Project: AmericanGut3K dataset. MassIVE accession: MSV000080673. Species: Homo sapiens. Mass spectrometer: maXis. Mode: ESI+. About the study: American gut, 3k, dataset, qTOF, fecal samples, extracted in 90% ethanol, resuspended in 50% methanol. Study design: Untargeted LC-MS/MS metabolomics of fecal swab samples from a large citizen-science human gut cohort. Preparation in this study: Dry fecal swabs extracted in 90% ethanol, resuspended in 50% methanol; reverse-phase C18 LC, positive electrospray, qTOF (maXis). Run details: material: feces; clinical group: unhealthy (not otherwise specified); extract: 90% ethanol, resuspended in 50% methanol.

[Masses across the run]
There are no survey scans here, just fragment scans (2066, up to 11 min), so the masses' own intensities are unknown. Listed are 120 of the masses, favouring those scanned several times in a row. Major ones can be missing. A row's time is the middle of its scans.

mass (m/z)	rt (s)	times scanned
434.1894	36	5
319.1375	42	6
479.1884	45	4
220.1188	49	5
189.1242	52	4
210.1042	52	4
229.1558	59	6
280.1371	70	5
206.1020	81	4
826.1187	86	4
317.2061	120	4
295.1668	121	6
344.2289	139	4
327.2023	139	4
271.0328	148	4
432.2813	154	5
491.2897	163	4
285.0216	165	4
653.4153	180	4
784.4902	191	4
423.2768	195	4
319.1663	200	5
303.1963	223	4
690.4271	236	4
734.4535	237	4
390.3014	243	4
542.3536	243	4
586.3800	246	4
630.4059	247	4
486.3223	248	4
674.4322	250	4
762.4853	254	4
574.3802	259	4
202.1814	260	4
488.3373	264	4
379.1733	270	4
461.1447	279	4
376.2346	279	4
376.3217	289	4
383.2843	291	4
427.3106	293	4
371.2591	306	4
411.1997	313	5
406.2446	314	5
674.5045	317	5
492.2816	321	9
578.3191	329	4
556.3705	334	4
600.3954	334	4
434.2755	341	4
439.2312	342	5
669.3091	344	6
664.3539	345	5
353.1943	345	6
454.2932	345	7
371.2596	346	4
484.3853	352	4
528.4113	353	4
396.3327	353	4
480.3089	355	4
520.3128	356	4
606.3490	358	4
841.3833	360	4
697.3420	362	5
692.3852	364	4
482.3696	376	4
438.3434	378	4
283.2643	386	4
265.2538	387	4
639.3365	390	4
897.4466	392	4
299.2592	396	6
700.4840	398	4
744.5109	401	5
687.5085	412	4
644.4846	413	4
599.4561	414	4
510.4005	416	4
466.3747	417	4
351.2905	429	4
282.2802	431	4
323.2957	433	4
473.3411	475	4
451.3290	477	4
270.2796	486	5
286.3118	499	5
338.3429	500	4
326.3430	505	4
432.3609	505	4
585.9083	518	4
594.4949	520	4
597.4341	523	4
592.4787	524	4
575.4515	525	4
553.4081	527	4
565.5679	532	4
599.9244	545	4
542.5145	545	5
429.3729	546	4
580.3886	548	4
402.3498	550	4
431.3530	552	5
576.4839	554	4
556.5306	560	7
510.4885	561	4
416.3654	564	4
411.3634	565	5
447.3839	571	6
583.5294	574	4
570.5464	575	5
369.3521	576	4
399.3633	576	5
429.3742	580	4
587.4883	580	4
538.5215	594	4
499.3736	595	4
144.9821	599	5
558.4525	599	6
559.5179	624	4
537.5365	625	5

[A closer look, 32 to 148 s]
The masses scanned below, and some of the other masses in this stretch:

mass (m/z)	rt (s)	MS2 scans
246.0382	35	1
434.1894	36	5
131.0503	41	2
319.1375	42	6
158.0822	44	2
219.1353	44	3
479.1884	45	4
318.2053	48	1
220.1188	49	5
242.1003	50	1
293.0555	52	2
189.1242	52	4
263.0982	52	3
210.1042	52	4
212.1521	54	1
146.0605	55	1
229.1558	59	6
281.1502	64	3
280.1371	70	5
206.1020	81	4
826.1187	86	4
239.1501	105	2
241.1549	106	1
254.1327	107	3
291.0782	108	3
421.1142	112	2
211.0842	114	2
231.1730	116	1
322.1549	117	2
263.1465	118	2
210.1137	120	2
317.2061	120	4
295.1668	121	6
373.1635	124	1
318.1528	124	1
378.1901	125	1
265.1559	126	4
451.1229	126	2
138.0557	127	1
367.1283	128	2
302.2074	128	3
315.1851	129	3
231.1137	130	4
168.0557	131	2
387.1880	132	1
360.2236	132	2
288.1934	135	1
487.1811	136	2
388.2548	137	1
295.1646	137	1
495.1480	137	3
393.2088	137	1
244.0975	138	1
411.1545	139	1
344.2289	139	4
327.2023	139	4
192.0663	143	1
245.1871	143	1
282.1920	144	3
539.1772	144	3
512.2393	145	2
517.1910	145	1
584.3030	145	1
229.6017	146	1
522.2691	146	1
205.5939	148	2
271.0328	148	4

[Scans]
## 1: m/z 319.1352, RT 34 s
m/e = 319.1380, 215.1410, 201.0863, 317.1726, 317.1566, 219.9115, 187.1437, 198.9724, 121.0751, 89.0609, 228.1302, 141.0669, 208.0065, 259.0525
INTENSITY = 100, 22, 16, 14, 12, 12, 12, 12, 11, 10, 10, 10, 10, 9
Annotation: Low-mass fragments fit 121.0751 C7H9N2+.

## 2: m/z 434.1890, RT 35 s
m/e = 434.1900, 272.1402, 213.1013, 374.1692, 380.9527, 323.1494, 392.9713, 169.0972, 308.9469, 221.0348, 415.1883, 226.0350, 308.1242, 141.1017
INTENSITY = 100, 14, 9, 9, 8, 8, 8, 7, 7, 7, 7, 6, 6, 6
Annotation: Tentative composition C25H28N3O2S+. A better scan would help confirm this.

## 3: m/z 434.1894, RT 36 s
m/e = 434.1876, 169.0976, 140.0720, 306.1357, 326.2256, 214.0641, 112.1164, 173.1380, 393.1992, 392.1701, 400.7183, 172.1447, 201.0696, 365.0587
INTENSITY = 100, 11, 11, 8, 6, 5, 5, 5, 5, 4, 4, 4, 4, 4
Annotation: Tentative composition C25H28N3O2S+. A better scan would help confirm this.

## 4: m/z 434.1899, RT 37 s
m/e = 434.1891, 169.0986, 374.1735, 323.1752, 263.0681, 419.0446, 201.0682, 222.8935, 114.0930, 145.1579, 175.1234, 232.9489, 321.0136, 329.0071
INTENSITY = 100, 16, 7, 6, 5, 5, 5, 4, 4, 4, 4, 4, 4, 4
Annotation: Tentative composition C25H28N3O2S+. A better scan would help confirm this.

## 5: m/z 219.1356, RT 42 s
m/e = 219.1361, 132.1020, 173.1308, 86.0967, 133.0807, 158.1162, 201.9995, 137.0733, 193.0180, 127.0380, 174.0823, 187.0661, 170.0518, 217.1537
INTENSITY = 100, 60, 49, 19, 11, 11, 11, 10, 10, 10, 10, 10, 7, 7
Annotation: Precursor loses CH2O2 to 173.1308. Low-mass fragments fit 132.1020 C6H14NO2+, 86.0967 C5H12N+.

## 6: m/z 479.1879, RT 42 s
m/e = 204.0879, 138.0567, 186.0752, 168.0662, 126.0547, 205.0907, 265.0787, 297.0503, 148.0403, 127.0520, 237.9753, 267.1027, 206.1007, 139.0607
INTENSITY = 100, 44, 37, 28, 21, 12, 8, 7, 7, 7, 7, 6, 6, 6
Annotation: The ion is C19H31N2O12+. Class: Organooxygen compounds.
Candidates for C19H32N2O13 [M+H-H2O]+, with the chance of each:
- (NAG)(NAM)-None, CC(=O)NC1C(OC2C(CO)OC(O)C(NC(C)=O)C2OC(C)C(=O)O)OC(CO)C(O)C1O 0.24
- beta-MurNAc-(1->4)-GlcpNAc, CC(=O)NC1C(O)OC(CO)C(OC2OC(CO)C(O)C(OC(C)C(=O)O)C2NC(C)=O)C1O 0.04
- something else 0.72
Fragment ions:
- 126.0547 = C6H8NO2+
- 168.0662 = C8H10NO3+
- 186.0752 = C8H12NO4+
- 204.0879 = C11H12N2O2+•
- 206.1007 = C8H16NO5+
- 267.1027 = C17H15O3+

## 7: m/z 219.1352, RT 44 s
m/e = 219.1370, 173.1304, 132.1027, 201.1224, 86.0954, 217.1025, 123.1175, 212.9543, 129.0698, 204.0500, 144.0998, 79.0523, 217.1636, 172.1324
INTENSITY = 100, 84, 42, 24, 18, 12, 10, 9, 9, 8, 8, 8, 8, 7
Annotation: Precursor loses CH2O2 to 173.1304. Low-mass fragments fit 132.1027 C6H14NO2+, 123.1175 C9H15+, 86.0954 C5H12N+.

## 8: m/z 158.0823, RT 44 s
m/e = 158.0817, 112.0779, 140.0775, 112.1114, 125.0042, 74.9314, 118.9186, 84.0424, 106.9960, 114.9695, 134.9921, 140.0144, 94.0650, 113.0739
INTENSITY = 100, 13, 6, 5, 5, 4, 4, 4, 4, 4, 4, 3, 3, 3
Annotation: Tentative composition C7H12NO3+. A better scan would help confirm this.

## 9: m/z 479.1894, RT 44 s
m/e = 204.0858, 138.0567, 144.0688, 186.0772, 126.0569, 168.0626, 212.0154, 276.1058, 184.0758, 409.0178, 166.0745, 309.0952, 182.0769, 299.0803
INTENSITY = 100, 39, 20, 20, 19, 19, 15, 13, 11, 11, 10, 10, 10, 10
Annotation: Tentative composition C19H31N2O12+.
Candidates for C19H32N2O13 [M+H-H2O]+, with the chance of each:
- (NAG)(NAM)-None, CC(=O)NC1C(OC2C(CO)OC(O)C(NC(C)=O)C2OC(C)C(=O)O)OC(CO)C(O)C1O 0.13
- something else 0.87
Fragment ions:
- 144.0688 = C9H8N2+•
- 184.0758 = C12H10NO+
- 186.0772 = C11H10N2O+•
- 204.0858 = C8H14NO5+
- 276.1058 = C11H18NO7+

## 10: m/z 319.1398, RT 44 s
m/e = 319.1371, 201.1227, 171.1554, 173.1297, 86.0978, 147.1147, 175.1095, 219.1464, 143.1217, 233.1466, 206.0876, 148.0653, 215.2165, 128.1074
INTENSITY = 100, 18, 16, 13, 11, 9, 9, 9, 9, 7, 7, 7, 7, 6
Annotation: Tentative composition C15H19N4O4+. A better scan would help confirm this.

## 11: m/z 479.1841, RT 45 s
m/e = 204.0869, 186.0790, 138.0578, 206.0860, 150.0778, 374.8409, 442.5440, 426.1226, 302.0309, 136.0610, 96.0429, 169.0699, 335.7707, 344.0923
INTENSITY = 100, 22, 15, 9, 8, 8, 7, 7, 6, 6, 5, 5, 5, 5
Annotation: The ion is C19H31N2O12+. A better scan would help confirm this.
Candidates for C19H32N2O13 [M+H-H2O]+, with the chance of each:
- (NAG)(NAM)-None, CC(=O)NC1C(OC2C(CO)OC(O)C(NC(C)=O)C2OC(C)C(=O)O)OC(CO)C(O)C1O 0.47
- beta-MurNAc-(1->4)-GlcpNAc, CC(=O)NC1C(O)OC(CO)C(OC2OC(CO)C(O)C(OC(C)C(=O)O)C2NC(C)=O)C1O 0.03
- something else 0.50
Fragment ions:
- 136.0610 = C4H10NO4+
- 169.0699 = C5H13O6+
- 186.0790 = C11H10N2O+•
- 204.0869 = C8H14NO5+

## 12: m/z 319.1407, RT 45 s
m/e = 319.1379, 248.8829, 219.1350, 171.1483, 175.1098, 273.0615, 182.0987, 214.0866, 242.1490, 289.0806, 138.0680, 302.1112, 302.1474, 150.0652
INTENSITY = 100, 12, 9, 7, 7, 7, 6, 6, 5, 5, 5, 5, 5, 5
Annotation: Tentative composition C15H19N4O4+. A better scan would help confirm this.

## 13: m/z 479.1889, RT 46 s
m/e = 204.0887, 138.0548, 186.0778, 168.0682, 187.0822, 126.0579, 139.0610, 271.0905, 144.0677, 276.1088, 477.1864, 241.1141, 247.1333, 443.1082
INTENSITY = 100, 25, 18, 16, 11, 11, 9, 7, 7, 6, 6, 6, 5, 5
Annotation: C19H31N2O12+; most likely C19H30N2O12 as [M+H]+. No structure assigned.
Candidates, with the chance of each:
- (NAG)(NAM)-None, CC(=O)NC1C(OC2C(CO)OC(O)C(NC(C)=O)C2OC(C)C(=O)O)OC(CO)C(O)C1O as [M+H-H2O]+ 0.15
- (NAG)(anNAM)-None, CC(=O)NC1C(OC2C3COC(O3)C(NC(C)=O)C2OC(C)C(=O)O)OC(CO)C(O)C1O as [M+H]+ 0.05
- beta-MurNAc-(1->4)-GlcpNAc, CC(=O)NC1C(O)OC(CO)C(OC2OC(CO)C(O)C(OC(C)C(=O)O)C2NC(C)=O)C1O as [M+H-H2O]+ 0.04
- something else 0.76
Fragment ions:
- 138.0548 = C7H8NO2+
- 168.0682 = C11H8N2+•
- 186.0778 = C11H10N2O+•
- 204.0887 = C11H12N2O2+•
- 247.1333 = C15H19O3+
- 271.0905 = C11H15N2O6+
- 276.1088 = C11H18NO7+

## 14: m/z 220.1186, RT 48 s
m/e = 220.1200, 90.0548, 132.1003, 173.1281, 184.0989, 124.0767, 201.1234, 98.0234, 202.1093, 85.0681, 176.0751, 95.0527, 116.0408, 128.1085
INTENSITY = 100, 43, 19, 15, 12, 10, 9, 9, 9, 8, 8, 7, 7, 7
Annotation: Low-mass fragments fit 90.0548 C3H8NO2+.

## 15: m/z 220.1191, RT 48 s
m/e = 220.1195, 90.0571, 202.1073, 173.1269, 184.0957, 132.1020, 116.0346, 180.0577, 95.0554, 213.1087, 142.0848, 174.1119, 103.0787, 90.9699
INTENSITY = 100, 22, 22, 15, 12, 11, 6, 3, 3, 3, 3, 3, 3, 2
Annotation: Precursor loses H2O to 202.1073. Low-mass fragments fit 132.1020 C6H14NO2+, 116.0346 C4H6NO3+.

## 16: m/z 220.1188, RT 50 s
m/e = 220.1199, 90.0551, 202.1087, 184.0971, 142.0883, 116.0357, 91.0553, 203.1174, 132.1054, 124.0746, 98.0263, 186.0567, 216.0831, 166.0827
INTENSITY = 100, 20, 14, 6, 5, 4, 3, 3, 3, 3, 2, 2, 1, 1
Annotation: Precursor loses H2O to 202.1087, 2 H2O to 184.0971. Low-mass fragments fit 90.0551 C3H8NO2+.

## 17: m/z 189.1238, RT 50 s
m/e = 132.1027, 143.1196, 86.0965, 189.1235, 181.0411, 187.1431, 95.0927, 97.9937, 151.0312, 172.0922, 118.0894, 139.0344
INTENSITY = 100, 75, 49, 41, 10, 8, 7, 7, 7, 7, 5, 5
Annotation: The ion is C8H17N2O3+. A better scan would help confirm this.

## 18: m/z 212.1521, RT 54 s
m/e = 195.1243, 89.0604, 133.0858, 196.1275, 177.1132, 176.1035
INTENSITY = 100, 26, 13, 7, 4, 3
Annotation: Precursor loses NH3 to 195.1243.

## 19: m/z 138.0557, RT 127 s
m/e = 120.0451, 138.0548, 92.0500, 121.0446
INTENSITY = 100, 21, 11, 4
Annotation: The ion is C7H8NO2+.
Fragment ions:
- 92.0500 = C6H6N+ (loss of CH2O2)
- 120.0451 = C7H6NO+ (loss of H2O)
- 138.0548 = C7H8NO2+ (precursor)

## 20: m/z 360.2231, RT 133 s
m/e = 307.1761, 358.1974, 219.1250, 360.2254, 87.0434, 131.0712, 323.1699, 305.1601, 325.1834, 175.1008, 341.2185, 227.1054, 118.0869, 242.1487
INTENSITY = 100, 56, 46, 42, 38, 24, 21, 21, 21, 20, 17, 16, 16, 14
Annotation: Low-mass fragments fit 118.0869 C5H12NO2+, 87.0434 C4H7O2+.

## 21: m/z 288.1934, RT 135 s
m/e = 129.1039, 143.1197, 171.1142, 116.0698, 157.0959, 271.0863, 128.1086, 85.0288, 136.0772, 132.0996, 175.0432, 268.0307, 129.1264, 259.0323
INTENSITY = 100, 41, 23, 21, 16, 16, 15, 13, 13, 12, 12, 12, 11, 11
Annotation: Tentative composition C13H26N3O4+. A better scan would help confirm this. Much of the strong signal is not assigned to this ion.

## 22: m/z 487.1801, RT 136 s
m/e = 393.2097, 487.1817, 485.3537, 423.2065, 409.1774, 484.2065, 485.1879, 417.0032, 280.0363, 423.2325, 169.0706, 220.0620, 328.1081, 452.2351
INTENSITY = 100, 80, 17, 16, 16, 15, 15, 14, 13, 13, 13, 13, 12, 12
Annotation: Tentative composition C22H31O12+. This ion alone may not settle the call. Much of the strong signal is not assigned to this ion.

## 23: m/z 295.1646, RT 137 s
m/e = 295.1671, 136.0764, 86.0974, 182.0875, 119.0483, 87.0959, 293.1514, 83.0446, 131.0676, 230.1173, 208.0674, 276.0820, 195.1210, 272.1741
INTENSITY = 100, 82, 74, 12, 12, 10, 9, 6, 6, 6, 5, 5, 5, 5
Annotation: Low-mass fragments fit 136.0764 C8H10NO+.

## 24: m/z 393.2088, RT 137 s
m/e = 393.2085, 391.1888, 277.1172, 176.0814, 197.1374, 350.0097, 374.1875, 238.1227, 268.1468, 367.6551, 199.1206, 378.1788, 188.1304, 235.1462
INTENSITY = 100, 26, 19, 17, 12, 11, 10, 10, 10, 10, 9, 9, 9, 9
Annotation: No annotation.

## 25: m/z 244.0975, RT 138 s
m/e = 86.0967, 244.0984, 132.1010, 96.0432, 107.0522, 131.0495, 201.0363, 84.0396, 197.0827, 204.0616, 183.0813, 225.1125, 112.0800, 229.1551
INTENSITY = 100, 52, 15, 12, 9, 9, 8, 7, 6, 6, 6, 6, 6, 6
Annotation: Tentatively CAPS, O=S(=O)(O)CCCNC1CCCCC1 (C9H19NO3S, [M+Na]+).
Candidates for C9H19NO3S [M+Na]+, with the chance of each:
- CAPS, O=S(=O)(O)CCCNC1CCCCC1 0.68
- something else 0.32
Fragment ions:
- 86.0967 = C5H12N+ (loss of C4H7NaO3S)
- 96.0432 = C5H6NO+
- 107.0522 = C4H11OS+ (loss of C5H8NNaO2)
- 132.1010 = C6H14NO2+ (loss of C3H5NaOS)
- 183.0813 = C8H16NaOS+ (loss of CH3NO2)
- 244.0984 = C9H19NNaO3S+ (precursor)

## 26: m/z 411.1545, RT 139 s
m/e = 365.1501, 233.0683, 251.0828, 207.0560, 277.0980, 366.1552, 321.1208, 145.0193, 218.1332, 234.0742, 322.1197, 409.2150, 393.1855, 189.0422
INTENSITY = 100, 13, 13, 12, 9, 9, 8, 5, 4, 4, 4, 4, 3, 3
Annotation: C22H23N2O6+; most likely C22H22N2O6 as [M+H]+. No structure assigned. A better scan would help confirm this.
Candidates for C22H22N2O6 [M+H]+, with the chance of each:
- COc1cccc(C2NC(Cc3ccccc3)(C(=O)O)C3C(=O)N(C)C(=O)C23)c1O 0.14
- CCC1(C(=O)O)NC(c2cccc(OC)c2O)C2C(=O)N(c3ccccc3)C(=O)C21 0.13
- COc1cccc(C2NC(C)(C(=O)O)C3C(=O)N(Cc4ccccc4)C(=O)C23)c1O 0.03
- COc1ccc(C2NC(C)(C(=O)O)C3C(=O)N(Cc4ccccc4)C(=O)C23)c(O)c1 0.03
- something else 0.67
Fragment ions:
- 207.0560 = C13H7N2O+
- 233.0683 = C12H11NO4+•
- 277.0980 = C17H13N2O2+ (loss of C5H10O4)
- 365.1501 = C21H21N2O4+ (loss of CH2O2)

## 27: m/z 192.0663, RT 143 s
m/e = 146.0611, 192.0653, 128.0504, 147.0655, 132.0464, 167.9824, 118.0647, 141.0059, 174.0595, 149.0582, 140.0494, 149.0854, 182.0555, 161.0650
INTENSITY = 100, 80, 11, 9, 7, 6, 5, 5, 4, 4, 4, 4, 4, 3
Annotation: The ion is C10H10NO3+. A better scan would help confirm this.

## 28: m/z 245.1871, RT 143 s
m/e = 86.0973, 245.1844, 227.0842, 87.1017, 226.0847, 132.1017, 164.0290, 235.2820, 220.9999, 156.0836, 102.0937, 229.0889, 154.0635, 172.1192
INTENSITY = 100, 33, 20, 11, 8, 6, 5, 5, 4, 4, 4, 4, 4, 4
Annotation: C12H25N2O3+; most likely C12H24N2O3 as [M+H]+. No structure assigned. Class: Carboxylic acids and derivatives.
Candidates for C12H24N2O3 [M+H]+, with the chance of each:
- Leucylleucine, CC(C)CC(N)C(=O)NC(CC(C)C)C(=O)O 0.25
- 2-[[(2S)-2-amino-4-methylpentanoyl]amino]hexanoic acid, CCCCC(NC(=O)C(N)CC(C)C)C(=O)O 0.05
- H-Leu-Ile-OH, CCC(C)C(NC(=O)C(N)CC(C)C)C(=O)O 0.04
- something else 0.66
Fragment ions:
- 86.0973 = C5H12N+ (loss of C7H13NO3)
- 132.1017 = C6H14NO2+ (loss of C6H11NO)
- 245.1844 = C12H25N2O3+ (precursor)

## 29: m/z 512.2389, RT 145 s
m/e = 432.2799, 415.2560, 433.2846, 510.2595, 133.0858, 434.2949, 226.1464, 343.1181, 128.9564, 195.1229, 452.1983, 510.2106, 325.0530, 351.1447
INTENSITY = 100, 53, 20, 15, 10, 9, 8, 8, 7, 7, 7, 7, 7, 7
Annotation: Tentative composition C18H42NO13S+. A better scan would help confirm this.

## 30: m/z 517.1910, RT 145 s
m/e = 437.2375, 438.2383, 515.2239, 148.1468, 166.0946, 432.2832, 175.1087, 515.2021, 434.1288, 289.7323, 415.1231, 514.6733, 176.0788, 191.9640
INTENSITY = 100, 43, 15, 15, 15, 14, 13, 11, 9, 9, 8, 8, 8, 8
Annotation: Tentative composition C18H38NaO13S+. This ion alone may not settle the call. Much of the strong signal is not assigned to this ion.

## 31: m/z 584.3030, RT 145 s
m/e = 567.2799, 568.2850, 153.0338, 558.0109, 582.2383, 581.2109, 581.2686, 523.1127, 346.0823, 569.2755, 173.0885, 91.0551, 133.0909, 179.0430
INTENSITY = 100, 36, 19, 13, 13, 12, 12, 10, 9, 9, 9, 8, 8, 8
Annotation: Low-mass fragments fit 91.0551 C7H7+.

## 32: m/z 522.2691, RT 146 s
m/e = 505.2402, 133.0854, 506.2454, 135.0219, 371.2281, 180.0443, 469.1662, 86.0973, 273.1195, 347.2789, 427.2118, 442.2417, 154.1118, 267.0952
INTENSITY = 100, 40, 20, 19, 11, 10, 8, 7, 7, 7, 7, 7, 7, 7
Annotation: Tentative composition C27H40NO9+.
Candidates for C27H36O9 [M+NH4]+, with the chance of each:
- CCCCCCC1C2C(=O)C(=CC1C(O)C(=O)C(O)CCC)C(C)(C(=O)OC)CC1=C2C(=O)OC1=O 0.15
- something else 0.85
Fragment ions:
- 427.2118 = C25H31O6+
- 442.2417 = C22H36NO8+ (loss of C5H4O)
- 505.2402 = C27H37O9+ (loss of NH3)

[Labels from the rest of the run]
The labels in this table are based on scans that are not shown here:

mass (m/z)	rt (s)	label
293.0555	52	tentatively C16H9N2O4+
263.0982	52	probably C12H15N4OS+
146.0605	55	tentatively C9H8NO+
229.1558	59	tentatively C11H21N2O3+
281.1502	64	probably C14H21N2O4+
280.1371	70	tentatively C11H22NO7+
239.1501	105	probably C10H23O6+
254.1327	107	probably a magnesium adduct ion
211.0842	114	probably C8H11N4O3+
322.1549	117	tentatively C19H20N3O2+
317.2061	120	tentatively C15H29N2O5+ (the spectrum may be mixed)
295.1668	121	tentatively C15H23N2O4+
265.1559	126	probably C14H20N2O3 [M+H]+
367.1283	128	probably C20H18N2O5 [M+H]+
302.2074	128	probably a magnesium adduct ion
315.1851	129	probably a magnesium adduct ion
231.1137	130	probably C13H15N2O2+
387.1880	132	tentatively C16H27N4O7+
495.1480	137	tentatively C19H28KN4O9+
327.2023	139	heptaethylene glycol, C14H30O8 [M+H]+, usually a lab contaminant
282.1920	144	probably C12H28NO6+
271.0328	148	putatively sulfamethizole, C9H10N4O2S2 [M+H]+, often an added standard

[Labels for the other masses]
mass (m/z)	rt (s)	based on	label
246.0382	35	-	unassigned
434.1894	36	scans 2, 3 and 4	tentatively C25H28N3O2S+
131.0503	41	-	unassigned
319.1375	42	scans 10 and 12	tentatively C15H19N4O4+
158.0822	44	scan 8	tentatively C7H12NO3+
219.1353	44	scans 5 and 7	unassigned
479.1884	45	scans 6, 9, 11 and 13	probably C19H30N2O12 [M+H]+
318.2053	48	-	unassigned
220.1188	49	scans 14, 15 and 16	unassigned
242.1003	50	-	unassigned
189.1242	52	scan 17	probably C8H17N2O3+
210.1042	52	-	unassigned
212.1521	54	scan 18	unassigned
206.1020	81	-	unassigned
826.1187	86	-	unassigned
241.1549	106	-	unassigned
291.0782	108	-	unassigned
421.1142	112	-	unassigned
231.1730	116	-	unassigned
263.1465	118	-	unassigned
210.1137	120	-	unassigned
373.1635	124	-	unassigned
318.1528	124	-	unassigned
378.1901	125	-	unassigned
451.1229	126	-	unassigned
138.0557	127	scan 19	C7H8NO2+
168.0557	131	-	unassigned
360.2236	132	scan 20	unassigned
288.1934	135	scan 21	tentatively C13H26N3O4+ (the spectrum may be mixed)
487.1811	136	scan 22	tentatively C22H31O12+ (the spectrum may be mixed)
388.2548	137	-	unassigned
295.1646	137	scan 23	unassigned
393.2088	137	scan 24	unassigned
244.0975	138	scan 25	tentatively CAPS, C9H19NO3S [M+Na]+, usually a lab contaminant
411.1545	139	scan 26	probably C22H22N2O6 [M+H]+
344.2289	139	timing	probably [M+NH4]+ of the molecule that gives 327.2023 (heptaethylene glycol), usually a lab contaminant
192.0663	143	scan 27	probably C10H10NO3+
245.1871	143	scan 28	probably C12H24N2O3 [M+H]+
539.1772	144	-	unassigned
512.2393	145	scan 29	tentatively C18H42NO13S+
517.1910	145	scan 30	tentatively C18H38NaO13S+ (the spectrum may be mixed)
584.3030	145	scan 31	unassigned
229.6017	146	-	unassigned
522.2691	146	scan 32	tentatively C27H40NO9+
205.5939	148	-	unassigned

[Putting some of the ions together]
- At 139 s, 2 masses probably come from one molecule, heptaethylene glycol (C14H30O8), usually a lab contaminant: 327.2023 [M+H]+ and 344.2289 [M+NH4]+.